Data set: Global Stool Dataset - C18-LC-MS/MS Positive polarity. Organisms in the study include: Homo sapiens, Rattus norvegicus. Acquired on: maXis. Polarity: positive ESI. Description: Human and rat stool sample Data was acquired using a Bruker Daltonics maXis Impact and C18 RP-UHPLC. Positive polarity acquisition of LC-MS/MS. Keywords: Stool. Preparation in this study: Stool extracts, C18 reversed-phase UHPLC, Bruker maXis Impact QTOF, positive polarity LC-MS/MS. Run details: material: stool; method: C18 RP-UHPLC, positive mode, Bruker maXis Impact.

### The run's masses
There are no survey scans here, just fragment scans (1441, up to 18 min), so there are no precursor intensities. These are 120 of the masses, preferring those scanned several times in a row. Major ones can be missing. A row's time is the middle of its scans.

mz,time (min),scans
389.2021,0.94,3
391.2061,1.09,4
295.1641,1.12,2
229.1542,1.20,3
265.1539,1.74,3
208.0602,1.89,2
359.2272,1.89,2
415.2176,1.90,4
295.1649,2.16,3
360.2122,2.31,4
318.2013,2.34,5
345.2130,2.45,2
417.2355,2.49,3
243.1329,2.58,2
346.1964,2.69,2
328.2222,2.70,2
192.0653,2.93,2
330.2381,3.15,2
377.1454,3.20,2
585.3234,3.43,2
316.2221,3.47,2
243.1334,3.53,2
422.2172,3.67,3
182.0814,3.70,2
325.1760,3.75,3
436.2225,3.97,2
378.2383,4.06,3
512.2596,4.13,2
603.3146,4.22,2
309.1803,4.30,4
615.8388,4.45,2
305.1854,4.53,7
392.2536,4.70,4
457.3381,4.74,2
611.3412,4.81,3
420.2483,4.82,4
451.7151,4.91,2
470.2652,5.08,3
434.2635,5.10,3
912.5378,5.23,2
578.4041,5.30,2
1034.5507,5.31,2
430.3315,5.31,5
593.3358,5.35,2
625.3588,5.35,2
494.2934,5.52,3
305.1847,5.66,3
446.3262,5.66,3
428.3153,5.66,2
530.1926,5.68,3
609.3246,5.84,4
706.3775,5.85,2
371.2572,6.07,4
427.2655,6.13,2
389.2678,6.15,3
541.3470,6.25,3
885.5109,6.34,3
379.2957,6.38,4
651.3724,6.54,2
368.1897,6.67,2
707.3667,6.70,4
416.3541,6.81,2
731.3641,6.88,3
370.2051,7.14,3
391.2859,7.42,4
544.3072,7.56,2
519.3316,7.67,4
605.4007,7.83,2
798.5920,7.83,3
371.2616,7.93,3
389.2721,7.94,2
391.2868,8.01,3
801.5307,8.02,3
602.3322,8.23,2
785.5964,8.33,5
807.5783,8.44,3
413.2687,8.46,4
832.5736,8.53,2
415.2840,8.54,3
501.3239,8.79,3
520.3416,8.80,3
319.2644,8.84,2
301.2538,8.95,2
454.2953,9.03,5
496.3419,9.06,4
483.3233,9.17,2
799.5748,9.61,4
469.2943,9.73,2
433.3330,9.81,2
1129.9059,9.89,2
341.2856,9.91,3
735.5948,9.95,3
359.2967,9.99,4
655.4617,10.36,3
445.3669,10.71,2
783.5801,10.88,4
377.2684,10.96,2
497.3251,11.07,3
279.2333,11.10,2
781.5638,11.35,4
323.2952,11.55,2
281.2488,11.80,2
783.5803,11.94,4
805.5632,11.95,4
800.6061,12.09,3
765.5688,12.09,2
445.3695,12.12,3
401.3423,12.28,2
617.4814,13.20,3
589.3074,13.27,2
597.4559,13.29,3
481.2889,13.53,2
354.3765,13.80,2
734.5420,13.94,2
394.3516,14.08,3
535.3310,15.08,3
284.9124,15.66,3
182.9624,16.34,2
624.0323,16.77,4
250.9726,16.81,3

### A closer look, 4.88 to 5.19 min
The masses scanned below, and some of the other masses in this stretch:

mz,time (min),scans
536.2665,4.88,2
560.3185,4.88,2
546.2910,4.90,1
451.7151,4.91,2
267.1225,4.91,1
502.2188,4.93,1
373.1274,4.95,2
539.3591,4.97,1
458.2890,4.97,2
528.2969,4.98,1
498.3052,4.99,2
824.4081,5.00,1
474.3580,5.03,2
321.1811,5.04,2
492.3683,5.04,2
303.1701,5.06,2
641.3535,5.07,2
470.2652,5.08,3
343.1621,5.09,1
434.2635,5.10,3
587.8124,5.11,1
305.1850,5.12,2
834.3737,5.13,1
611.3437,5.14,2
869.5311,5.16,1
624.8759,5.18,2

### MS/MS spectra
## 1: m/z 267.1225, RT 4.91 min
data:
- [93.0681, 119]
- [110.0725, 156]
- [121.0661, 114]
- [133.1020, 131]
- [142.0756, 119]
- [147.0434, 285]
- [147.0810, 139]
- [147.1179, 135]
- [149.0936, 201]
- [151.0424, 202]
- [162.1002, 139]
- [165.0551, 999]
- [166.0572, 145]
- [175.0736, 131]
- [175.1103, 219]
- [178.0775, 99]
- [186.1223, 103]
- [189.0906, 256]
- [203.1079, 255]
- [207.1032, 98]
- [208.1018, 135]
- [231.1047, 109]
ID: Ion formula probably C14H19O5+. Confidence 0.77.
Peak assignments: m/z 231.1047 C14H15O3+ (2 H2O lost); m/z 207.1032 C12H15O3+ (C2H4O2 lost); m/z 203.1079 C13H15O2+ (CH2O2 + H2O lost); m/z 189.0906 C12H13O2+ (C2H6O3 lost); m/z 175.1103 C12H15O+ (C2H4O4 lost); m/z 165.0551 C9H9O3+; m/z 147.1179 C11H15+; m/z 147.0810 C10H11O+; m/z 147.0434 C9H7O2+; m/z 133.1020 C10H13+; m/z 121.0661 C8H9O+
Possible structures for C14H18O5 [M+H]+ (probability): 6-(2,5-dimethoxyphenyl)-6-oxohexanoic acid, COc1ccc(OC)c(C(=O)CCCCC(=O)O)c1, p=0.19; 6-(2,3-dimethoxyphenyl)-6-oxohexanoic acid, COc1cccc(C(=O)CCCCC(=O)O)c1OC, p=0.11; 5-(2,5-dimethoxyphenyl)-3-methyl-5-oxopentanoic acid, COc1ccc(OC)c(C(=O)CC(C)CC(=O)O)c1, p=0.05; not listed, p=0.65

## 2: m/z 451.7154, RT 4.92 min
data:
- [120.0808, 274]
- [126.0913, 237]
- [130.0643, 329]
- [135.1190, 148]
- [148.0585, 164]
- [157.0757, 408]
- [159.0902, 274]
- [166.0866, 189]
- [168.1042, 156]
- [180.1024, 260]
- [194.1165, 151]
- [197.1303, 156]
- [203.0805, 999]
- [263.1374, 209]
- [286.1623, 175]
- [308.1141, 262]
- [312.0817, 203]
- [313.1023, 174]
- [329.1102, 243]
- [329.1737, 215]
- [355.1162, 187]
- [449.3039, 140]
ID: By mass alone: 135.1190 C10H15+. No confident formula. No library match.

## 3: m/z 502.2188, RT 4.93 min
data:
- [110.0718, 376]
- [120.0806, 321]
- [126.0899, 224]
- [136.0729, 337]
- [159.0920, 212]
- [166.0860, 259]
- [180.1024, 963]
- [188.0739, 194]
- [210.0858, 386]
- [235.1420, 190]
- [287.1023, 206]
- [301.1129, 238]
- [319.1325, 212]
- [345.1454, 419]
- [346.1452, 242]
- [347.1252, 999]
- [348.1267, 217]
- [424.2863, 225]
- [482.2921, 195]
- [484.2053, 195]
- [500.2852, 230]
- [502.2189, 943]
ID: Losses from the precursor: H2O to 484.2053. No confident formula. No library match.

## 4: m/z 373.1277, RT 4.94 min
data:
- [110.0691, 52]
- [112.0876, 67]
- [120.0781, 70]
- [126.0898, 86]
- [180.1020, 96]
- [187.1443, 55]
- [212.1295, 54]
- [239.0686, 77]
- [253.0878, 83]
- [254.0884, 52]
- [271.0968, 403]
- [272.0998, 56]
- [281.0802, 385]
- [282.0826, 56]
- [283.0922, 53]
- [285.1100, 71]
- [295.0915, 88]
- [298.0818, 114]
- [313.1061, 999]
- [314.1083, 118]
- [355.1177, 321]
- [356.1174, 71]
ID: Ion formula probably C20H21O7+. Confidence 0.77.
Peak assignments: m/z 355.1177 C20H19O6+ (H2O lost); m/z 313.1061 C18H17O5+ (C2H4O2 lost); m/z 285.1100 C17H17O4+ (C3H4O3 lost); m/z 281.0802 C17H13O4+ (C3H8O3 lost); m/z 271.0968 C16H15O4+; m/z 253.0878 C16H13O3+; m/z 239.0686 C15H11O3+

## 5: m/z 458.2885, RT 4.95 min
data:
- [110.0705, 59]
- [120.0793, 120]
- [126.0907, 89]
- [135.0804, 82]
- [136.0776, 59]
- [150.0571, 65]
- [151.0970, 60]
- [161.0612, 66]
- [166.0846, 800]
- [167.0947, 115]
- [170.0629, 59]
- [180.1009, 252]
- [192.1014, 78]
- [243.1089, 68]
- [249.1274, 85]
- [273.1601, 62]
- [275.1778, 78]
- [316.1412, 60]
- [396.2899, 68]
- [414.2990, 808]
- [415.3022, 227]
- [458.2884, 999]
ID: Losses from the precursor: CO2 to 414.2990. No confident formula. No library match.

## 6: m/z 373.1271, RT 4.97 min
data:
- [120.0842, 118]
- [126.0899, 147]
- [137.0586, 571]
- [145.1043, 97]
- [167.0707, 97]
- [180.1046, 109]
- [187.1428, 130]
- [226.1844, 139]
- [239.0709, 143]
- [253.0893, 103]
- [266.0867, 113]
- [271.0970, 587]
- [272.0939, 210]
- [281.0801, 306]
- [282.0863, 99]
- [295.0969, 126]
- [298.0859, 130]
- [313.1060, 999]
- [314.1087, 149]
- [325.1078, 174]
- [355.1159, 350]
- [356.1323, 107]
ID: Ion formula probably C18H22NaO7+. This scan alone may not settle the call. Confidence 0.83.
Peak assignments: m/z 355.1159 C18H20NaO6+ (H2O lost); m/z 325.1078 C17H18NaO5+ (CH4O2 lost); m/z 313.1060 C16H18NaO5+ (C2H4O2 lost); m/z 253.0893 C16H13O3+; m/z 167.0707 C9H11O3+

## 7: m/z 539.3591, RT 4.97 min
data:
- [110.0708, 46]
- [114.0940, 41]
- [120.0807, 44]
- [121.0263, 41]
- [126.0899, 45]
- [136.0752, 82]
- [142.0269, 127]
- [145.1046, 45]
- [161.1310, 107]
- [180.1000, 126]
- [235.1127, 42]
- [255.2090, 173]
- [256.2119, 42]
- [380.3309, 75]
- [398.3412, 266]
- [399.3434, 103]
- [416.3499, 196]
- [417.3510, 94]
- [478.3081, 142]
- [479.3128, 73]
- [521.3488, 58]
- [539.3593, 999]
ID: Tentatively CC1CCC2(NC1)OC1CC3C4CCC5CC(OP(=O)(O)OCCN)CCC5(C)C4CCC3(C)C1C2C (C29H51N2O5P, [M+H]+). Confidence 0.51.
Peak assignments: m/z 539.3593 C29H52N2O5P+ (precursor); m/z 521.3488 C29H50N2O4P+ (H2O lost); m/z 478.3081 C27H45NO4P+ (C2H7NO lost); m/z 398.3412 C27H44NO+; m/z 235.1127 C17H15O+; m/z 161.1310 C12H17+; m/z 142.0269 C2H9NO4P+; m/z 136.0752 C8H10NO+; m/z 126.0899 C7H12NO+; m/z 120.0807 C8H10N+
Possible structures for C29H51N2O5P [M+H]+ (probability): CC1CCC2(NC1)OC1CC3C4CCC5CC(OP(=O)(O)OCCN)CCC5(C)C4CCC3(C)C1C2C, p=0.51; not listed, p=0.49

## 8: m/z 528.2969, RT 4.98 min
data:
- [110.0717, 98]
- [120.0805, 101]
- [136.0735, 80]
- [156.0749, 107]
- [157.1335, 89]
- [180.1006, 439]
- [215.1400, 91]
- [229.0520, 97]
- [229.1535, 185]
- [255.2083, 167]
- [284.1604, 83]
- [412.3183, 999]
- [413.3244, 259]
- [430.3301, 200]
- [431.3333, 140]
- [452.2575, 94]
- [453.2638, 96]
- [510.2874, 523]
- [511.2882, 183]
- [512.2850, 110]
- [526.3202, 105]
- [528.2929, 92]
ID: C27H46NO7S+; most likely C27H45NO7S as [M+H]+. No structure assigned. This scan alone may not settle the call. Confidence 0.76.
Peak assignments: m/z 510.2874 C27H44NO6S+ (H2O lost); m/z 453.2638 C25H41O5S+ (C2H5NO2 lost); m/z 430.3301 C27H44NO3+ (H2O4S lost); m/z 180.1006 C10H14NO2+; m/z 120.0805 C8H10N+

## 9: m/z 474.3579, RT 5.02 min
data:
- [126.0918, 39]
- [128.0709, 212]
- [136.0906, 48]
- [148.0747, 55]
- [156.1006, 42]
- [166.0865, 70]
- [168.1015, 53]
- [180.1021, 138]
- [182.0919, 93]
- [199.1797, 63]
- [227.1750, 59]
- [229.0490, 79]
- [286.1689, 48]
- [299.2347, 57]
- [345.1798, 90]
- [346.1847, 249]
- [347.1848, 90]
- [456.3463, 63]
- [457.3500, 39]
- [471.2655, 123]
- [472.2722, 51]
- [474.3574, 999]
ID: Ion formula probably C29H48NO4+. This scan alone may not settle the call.

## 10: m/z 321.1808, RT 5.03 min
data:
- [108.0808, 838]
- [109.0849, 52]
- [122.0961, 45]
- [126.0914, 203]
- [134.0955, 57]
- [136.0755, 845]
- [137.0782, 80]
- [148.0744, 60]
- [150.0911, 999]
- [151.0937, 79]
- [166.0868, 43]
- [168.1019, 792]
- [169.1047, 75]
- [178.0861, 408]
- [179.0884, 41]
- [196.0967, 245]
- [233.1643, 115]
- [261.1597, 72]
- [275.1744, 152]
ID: C17H25N2O4+; most likely C17H24N2O4 as [M+H]+. No structure assigned. Confidence 0.90.
Peak assignments: m/z 275.1744 C16H23N2O2+ (CH2O2 lost); m/z 261.1597 C15H21N2O2+ (C2H4O2 lost); m/z 233.1643 C14H21N2O+ (C3H4O3 lost); m/z 196.0967 C10H14NO3+; m/z 178.0861 C10H12NO2+; m/z 168.1019 C9H14NO2+; m/z 166.0868 C9H12NO2+; m/z 150.0911 C9H12NO+; m/z 148.0744 C9H10NO+; m/z 136.0755 C8H10NO+; m/z 134.0955 C9H12N+; m/z 126.0914 C7H12NO+; m/z 122.0961 C8H12N+; m/z 108.0808 C7H10N+

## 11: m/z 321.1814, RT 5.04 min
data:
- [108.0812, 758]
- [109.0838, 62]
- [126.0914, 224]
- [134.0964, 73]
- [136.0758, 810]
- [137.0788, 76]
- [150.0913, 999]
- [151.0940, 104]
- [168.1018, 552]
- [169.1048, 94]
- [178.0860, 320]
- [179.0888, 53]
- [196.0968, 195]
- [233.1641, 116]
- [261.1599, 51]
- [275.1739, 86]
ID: C17H25N2O4+; most likely C17H24N2O4 as [M+H]+. No structure assigned. Confidence 0.89.
Peak assignments: m/z 275.1739 C16H23N2O2+ (CH2O2 lost); m/z 261.1599 C15H21N2O2+ (C2H4O2 lost); m/z 233.1641 C14H21N2O+ (C3H4O3 lost); m/z 196.0968 C10H14NO3+; m/z 178.0860 C10H12NO2+; m/z 168.1018 C9H14NO2+; m/z 150.0913 C9H12NO+; m/z 136.0758 C8H10NO+; m/z 134.0964 C9H12N+; m/z 126.0914 C7H12NO+; m/z 108.0812 C7H10N+

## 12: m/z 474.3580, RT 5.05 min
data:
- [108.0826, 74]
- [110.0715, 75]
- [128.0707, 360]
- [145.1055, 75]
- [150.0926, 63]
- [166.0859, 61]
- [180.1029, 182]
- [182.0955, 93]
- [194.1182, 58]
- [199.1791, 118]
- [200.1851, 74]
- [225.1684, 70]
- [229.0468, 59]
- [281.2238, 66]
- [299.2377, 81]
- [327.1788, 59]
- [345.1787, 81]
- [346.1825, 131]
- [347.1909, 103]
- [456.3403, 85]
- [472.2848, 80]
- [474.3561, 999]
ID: Ion formula probably C29H48NO4+. This scan alone may not settle the call.

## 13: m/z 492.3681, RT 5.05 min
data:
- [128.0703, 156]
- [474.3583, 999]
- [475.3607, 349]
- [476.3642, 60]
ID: C29H50NO5+; most likely C29H49NO5 as [M+H]+. No structure assigned. Confidence 0.91. Likely class: Steroids and steroid derivatives.
Peak assignments: m/z 474.3583 C29H48NO4+ (H2O lost); m/z 128.0703 C6H10NO2+

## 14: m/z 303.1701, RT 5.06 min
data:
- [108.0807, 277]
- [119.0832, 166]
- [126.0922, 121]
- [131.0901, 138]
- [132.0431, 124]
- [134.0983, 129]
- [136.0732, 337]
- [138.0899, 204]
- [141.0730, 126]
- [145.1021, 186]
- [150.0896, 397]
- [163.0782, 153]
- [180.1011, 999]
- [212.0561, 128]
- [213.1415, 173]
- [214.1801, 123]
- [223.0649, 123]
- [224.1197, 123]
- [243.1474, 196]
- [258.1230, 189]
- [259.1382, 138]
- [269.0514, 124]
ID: C17H23N2O3+; most likely C17H22N2O3 as [M+H]+. No structure assigned. This scan alone may not settle the call. Confidence 0.70.
Peak assignments: m/z 243.1474 C15H19N2O+ (C2H4O2 lost); m/z 213.1415 C14H17N2+ (C3H6O3 lost); m/z 180.1011 C10H14NO2+; m/z 145.1021 C11H13+; m/z 138.0899 C8H12NO+; m/z 134.0983 C9H12N+; m/z 132.0431 C8H6NO+; m/z 126.0922 C7H12NO+; m/z 119.0832 C4H11N2O2+; m/z 108.0807 C7H10N+

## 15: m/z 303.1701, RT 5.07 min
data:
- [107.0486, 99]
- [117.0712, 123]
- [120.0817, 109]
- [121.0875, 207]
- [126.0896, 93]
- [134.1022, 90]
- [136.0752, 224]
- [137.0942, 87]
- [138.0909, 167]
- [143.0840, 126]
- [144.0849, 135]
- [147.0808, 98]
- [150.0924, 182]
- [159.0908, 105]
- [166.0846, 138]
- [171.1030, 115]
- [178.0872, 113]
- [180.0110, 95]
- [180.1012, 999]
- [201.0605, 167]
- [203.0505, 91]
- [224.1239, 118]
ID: C17H23N2O3+; most likely C17H22N2O3 as [M+H]+. No structure assigned. This scan alone may not settle the call. Confidence 0.71.
Peak assignments: m/z 180.1012 C10H14NO2+; m/z 178.0872 C10H12NO2+; m/z 171.1030 C9H15O3+; m/z 159.0908 C10H11N2+; m/z 150.0924 C9H12NO+; m/z 147.0808 C10H11O+; m/z 138.0909 C8H12NO+; m/z 136.0752 C8H10NO+; m/z 121.0875 C5H13O3+; m/z 120.0817 C8H10N+; m/z 117.0712 C9H9+; m/z 107.0486 C7H7O+

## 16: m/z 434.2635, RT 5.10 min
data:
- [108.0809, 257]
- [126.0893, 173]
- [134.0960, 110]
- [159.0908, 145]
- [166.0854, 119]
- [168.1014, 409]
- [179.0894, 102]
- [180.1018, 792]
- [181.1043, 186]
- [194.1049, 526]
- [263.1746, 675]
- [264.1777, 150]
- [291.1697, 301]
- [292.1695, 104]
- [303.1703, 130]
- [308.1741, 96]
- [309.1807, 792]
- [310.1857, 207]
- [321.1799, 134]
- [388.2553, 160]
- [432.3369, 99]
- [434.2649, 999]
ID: Ion formula C23H36N3O5+; adduct and structure open. Confidence 0.94.
Peak assignments: m/z 434.2649 C23H36N3O5+ (precursor); m/z 321.1799 C17H25N2O4+; m/z 309.1807 C16H25N2O4+; m/z 303.1703 C17H23N2O3+; m/z 291.1697 C16H23N2O3+; m/z 263.1746 C15H23N2O2+; m/z 180.1018 C10H14NO2+; m/z 168.1014 C9H14NO2+; m/z 166.0854 C9H12NO2+; m/z 159.0908 C10H11N2+; m/z 134.0960 C9H12N+; m/z 108.0809 C7H10N+

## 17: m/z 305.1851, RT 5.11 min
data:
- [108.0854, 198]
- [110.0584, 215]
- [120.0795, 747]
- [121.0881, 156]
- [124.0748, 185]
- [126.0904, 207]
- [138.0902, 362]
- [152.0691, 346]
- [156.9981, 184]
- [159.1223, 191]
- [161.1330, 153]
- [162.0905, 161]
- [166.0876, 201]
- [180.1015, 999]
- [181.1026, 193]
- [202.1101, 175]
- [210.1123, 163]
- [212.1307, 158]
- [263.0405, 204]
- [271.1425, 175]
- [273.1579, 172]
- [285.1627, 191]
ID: Ion formula probably C17H25N2O3+. This scan alone may not settle the call. Confidence 0.71.
Peak assignments: m/z 273.1579 C16H21N2O2+ (CH4O lost); m/z 271.1425 C16H19N2O2+; m/z 210.1123 C11H16NO3+ (C6H9N lost); m/z 180.1015 C10H14NO2+; m/z 166.0876 C9H12NO2+; m/z 162.0905 C10H12NO+; m/z 161.1330 C12H17+; m/z 138.0902 C8H12NO+; m/z 126.0904 C7H12NO+; m/z 124.0748 C7H10NO+; m/z 120.0795 C8H10N+

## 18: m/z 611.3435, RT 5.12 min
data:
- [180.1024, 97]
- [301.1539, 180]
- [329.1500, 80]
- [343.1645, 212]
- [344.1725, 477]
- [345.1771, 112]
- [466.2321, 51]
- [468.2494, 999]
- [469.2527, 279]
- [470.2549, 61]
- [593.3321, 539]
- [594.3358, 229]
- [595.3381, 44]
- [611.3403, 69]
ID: C33H47N4O7+; most likely C33H46N4O7 as [M+H]+. No structure assigned. Confidence 0.99. Likely class: Tetrapyrroles and derivatives.
Peak assignments: m/z 611.3403 C33H47N4O7+ (precursor); m/z 593.3321 C33H45N4O6+ (H2O lost); m/z 466.2321 C26H32N3O5+; m/z 344.1725 C16H26NO7+; m/z 180.1024 C10H14NO2+
Possible structures for C33H46N4O7 [M+H]+ (probability): CCC1C(C=C2NC(Cc3[nH]c(CC4NC(=O)C(C(C)O)=C4C)c(C)c3CCC(=O)O)=C(CCC(=O)O)C2C)NC(=O)C1C, p=0.06; CC=C1C(O)NC(Cc2[nH]c(C=c3[nH]c(=C(O)C4NC(=O)C(C)C4CC)c(C)c3CCC(=O)O)c(CCC(=O)O)c2C)C1C, p=0.06; not listed, p=0.88

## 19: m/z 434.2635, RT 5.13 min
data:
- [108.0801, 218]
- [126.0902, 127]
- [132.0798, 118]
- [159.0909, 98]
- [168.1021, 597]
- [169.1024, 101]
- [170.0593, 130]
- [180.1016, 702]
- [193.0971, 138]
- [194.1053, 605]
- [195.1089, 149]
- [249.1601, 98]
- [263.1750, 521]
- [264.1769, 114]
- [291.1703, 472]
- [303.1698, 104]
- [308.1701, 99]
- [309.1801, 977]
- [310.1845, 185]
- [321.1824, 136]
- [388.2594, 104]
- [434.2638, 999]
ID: Ion formula C23H36N3O5+; adduct and structure open. Confidence 0.94.
Peak assignments: m/z 434.2638 C23H36N3O5+ (precursor); m/z 388.2594 C22H34N3O3+ (CH2O2 lost); m/z 309.1801 C16H25N2O4+; m/z 303.1698 C17H23N2O3+; m/z 291.1703 C16H23N2O3+; m/z 263.1750 C15H23N2O2+; m/z 249.1601 C14H21N2O2+; m/z 193.0971 C10H13N2O2+; m/z 180.1016 C10H14NO2+; m/z 170.0593 C11H8NO+; m/z 169.1024 C13H13+; m/z 168.1021 C9H14NO2+; m/z 159.0909 C10H11N2+; m/z 132.0798 C9H10N+; m/z 126.0902 C7H12NO+; m/z 108.0801 C7H10N+

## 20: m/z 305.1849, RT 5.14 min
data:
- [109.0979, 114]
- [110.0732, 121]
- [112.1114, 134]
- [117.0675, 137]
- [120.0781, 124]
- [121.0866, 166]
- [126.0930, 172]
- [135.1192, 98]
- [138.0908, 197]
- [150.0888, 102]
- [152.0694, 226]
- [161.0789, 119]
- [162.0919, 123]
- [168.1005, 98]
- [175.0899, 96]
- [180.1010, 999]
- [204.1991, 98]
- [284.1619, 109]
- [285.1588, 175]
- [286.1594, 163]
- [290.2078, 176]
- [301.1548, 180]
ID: Ion formula probably C17H25N2O3+. This scan alone may not settle the call. Confidence 0.73.
Peak assignments: m/z 180.1010 C10H14NO2+; m/z 168.1005 C9H14NO2+; m/z 162.0919 C10H12NO+; m/z 152.0694 C8H10NO2+; m/z 138.0908 C8H12NO+; m/z 126.0930 C7H12NO+; m/z 121.0866 C5H13O3+; m/z 117.0675 C4H9N2O2+; m/z 112.1114 C7H14N+

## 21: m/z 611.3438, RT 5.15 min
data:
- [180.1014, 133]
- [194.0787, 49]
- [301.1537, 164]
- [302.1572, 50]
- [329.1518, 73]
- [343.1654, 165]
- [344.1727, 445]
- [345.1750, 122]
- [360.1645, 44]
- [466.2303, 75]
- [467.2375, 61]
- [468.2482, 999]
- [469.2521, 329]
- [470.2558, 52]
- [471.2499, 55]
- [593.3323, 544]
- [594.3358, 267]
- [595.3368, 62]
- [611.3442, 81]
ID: C33H47N4O7+; most likely C33H46N4O7 as [M+H]+. No structure assigned. Confidence 0.98. Likely class: Tetrapyrroles and derivatives.
Peak assignments: m/z 611.3442 C33H47N4O7+ (precursor); m/z 593.3323 C33H45N4O6+ (H2O lost); m/z 468.2482 C26H34N3O5+; m/z 467.2375 C30H31N2O3+; m/z 466.2303 C26H32N3O5+; m/z 194.0787 C5H12N3O5+; m/z 180.1014 C10H14NO2+
Possible structures for C33H46N4O7 [M+H]+ (probability): CCC1C(C=C2NC(Cc3[nH]c(CC4NC(=O)C(C(C)O)=C4C)c(C)c3CCC(=O)O)=C(CCC(=O)O)C2C)NC(=O)C1C, p=0.06; CC=C1C(O)NC(Cc2[nH]c(C=c3[nH]c(=C(O)C4NC(=O)C(C)C4CC)c(C)c3CCC(=O)O)c(CCC(=O)O)c2C)C1C, p=0.06; not listed, p=0.88

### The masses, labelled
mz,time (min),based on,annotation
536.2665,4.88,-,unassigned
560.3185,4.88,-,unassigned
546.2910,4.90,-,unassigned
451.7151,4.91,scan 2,unassigned
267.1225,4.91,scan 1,tentatively C14H19O5+
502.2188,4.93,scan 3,unassigned
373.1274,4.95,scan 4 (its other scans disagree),tentatively C20H21O7+
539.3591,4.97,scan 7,"tentatively CC1CCC2(NC1)OC1CC3C4CCC5CC(OP(=O)(O)OCCN)CCC5(C)C4CCC3(C)C1C2C, C29H51N2O5P [M+H]+"
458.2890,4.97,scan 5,unassigned
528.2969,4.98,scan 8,probably C27H45NO7S [M+H]+
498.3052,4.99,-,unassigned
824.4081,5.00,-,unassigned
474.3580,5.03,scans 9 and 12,tentatively C29H48NO4+
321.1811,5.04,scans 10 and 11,probably C17H24N2O4 [M+H]+
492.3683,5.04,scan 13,probably C29H49NO5 [M+H]+
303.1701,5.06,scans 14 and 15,probably C17H22N2O3 [M+H]+
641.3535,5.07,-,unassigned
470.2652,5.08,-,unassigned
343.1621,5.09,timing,probably [M+Na]+ of the molecule that gives 321.1811 (C17H24N2O4)
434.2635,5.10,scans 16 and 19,C23H36N3O5+
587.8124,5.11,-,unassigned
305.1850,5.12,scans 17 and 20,tentatively C17H25N2O3+
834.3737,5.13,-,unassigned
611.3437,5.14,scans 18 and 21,probably C33H46N4O7 [M+H]+
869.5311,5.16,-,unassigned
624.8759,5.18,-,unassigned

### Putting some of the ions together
- At 5.04 min, 2 masses probably come from one molecule, C17H24N2O4: 321.1811 [M+H]+ and 343.1621 [M+Na]+.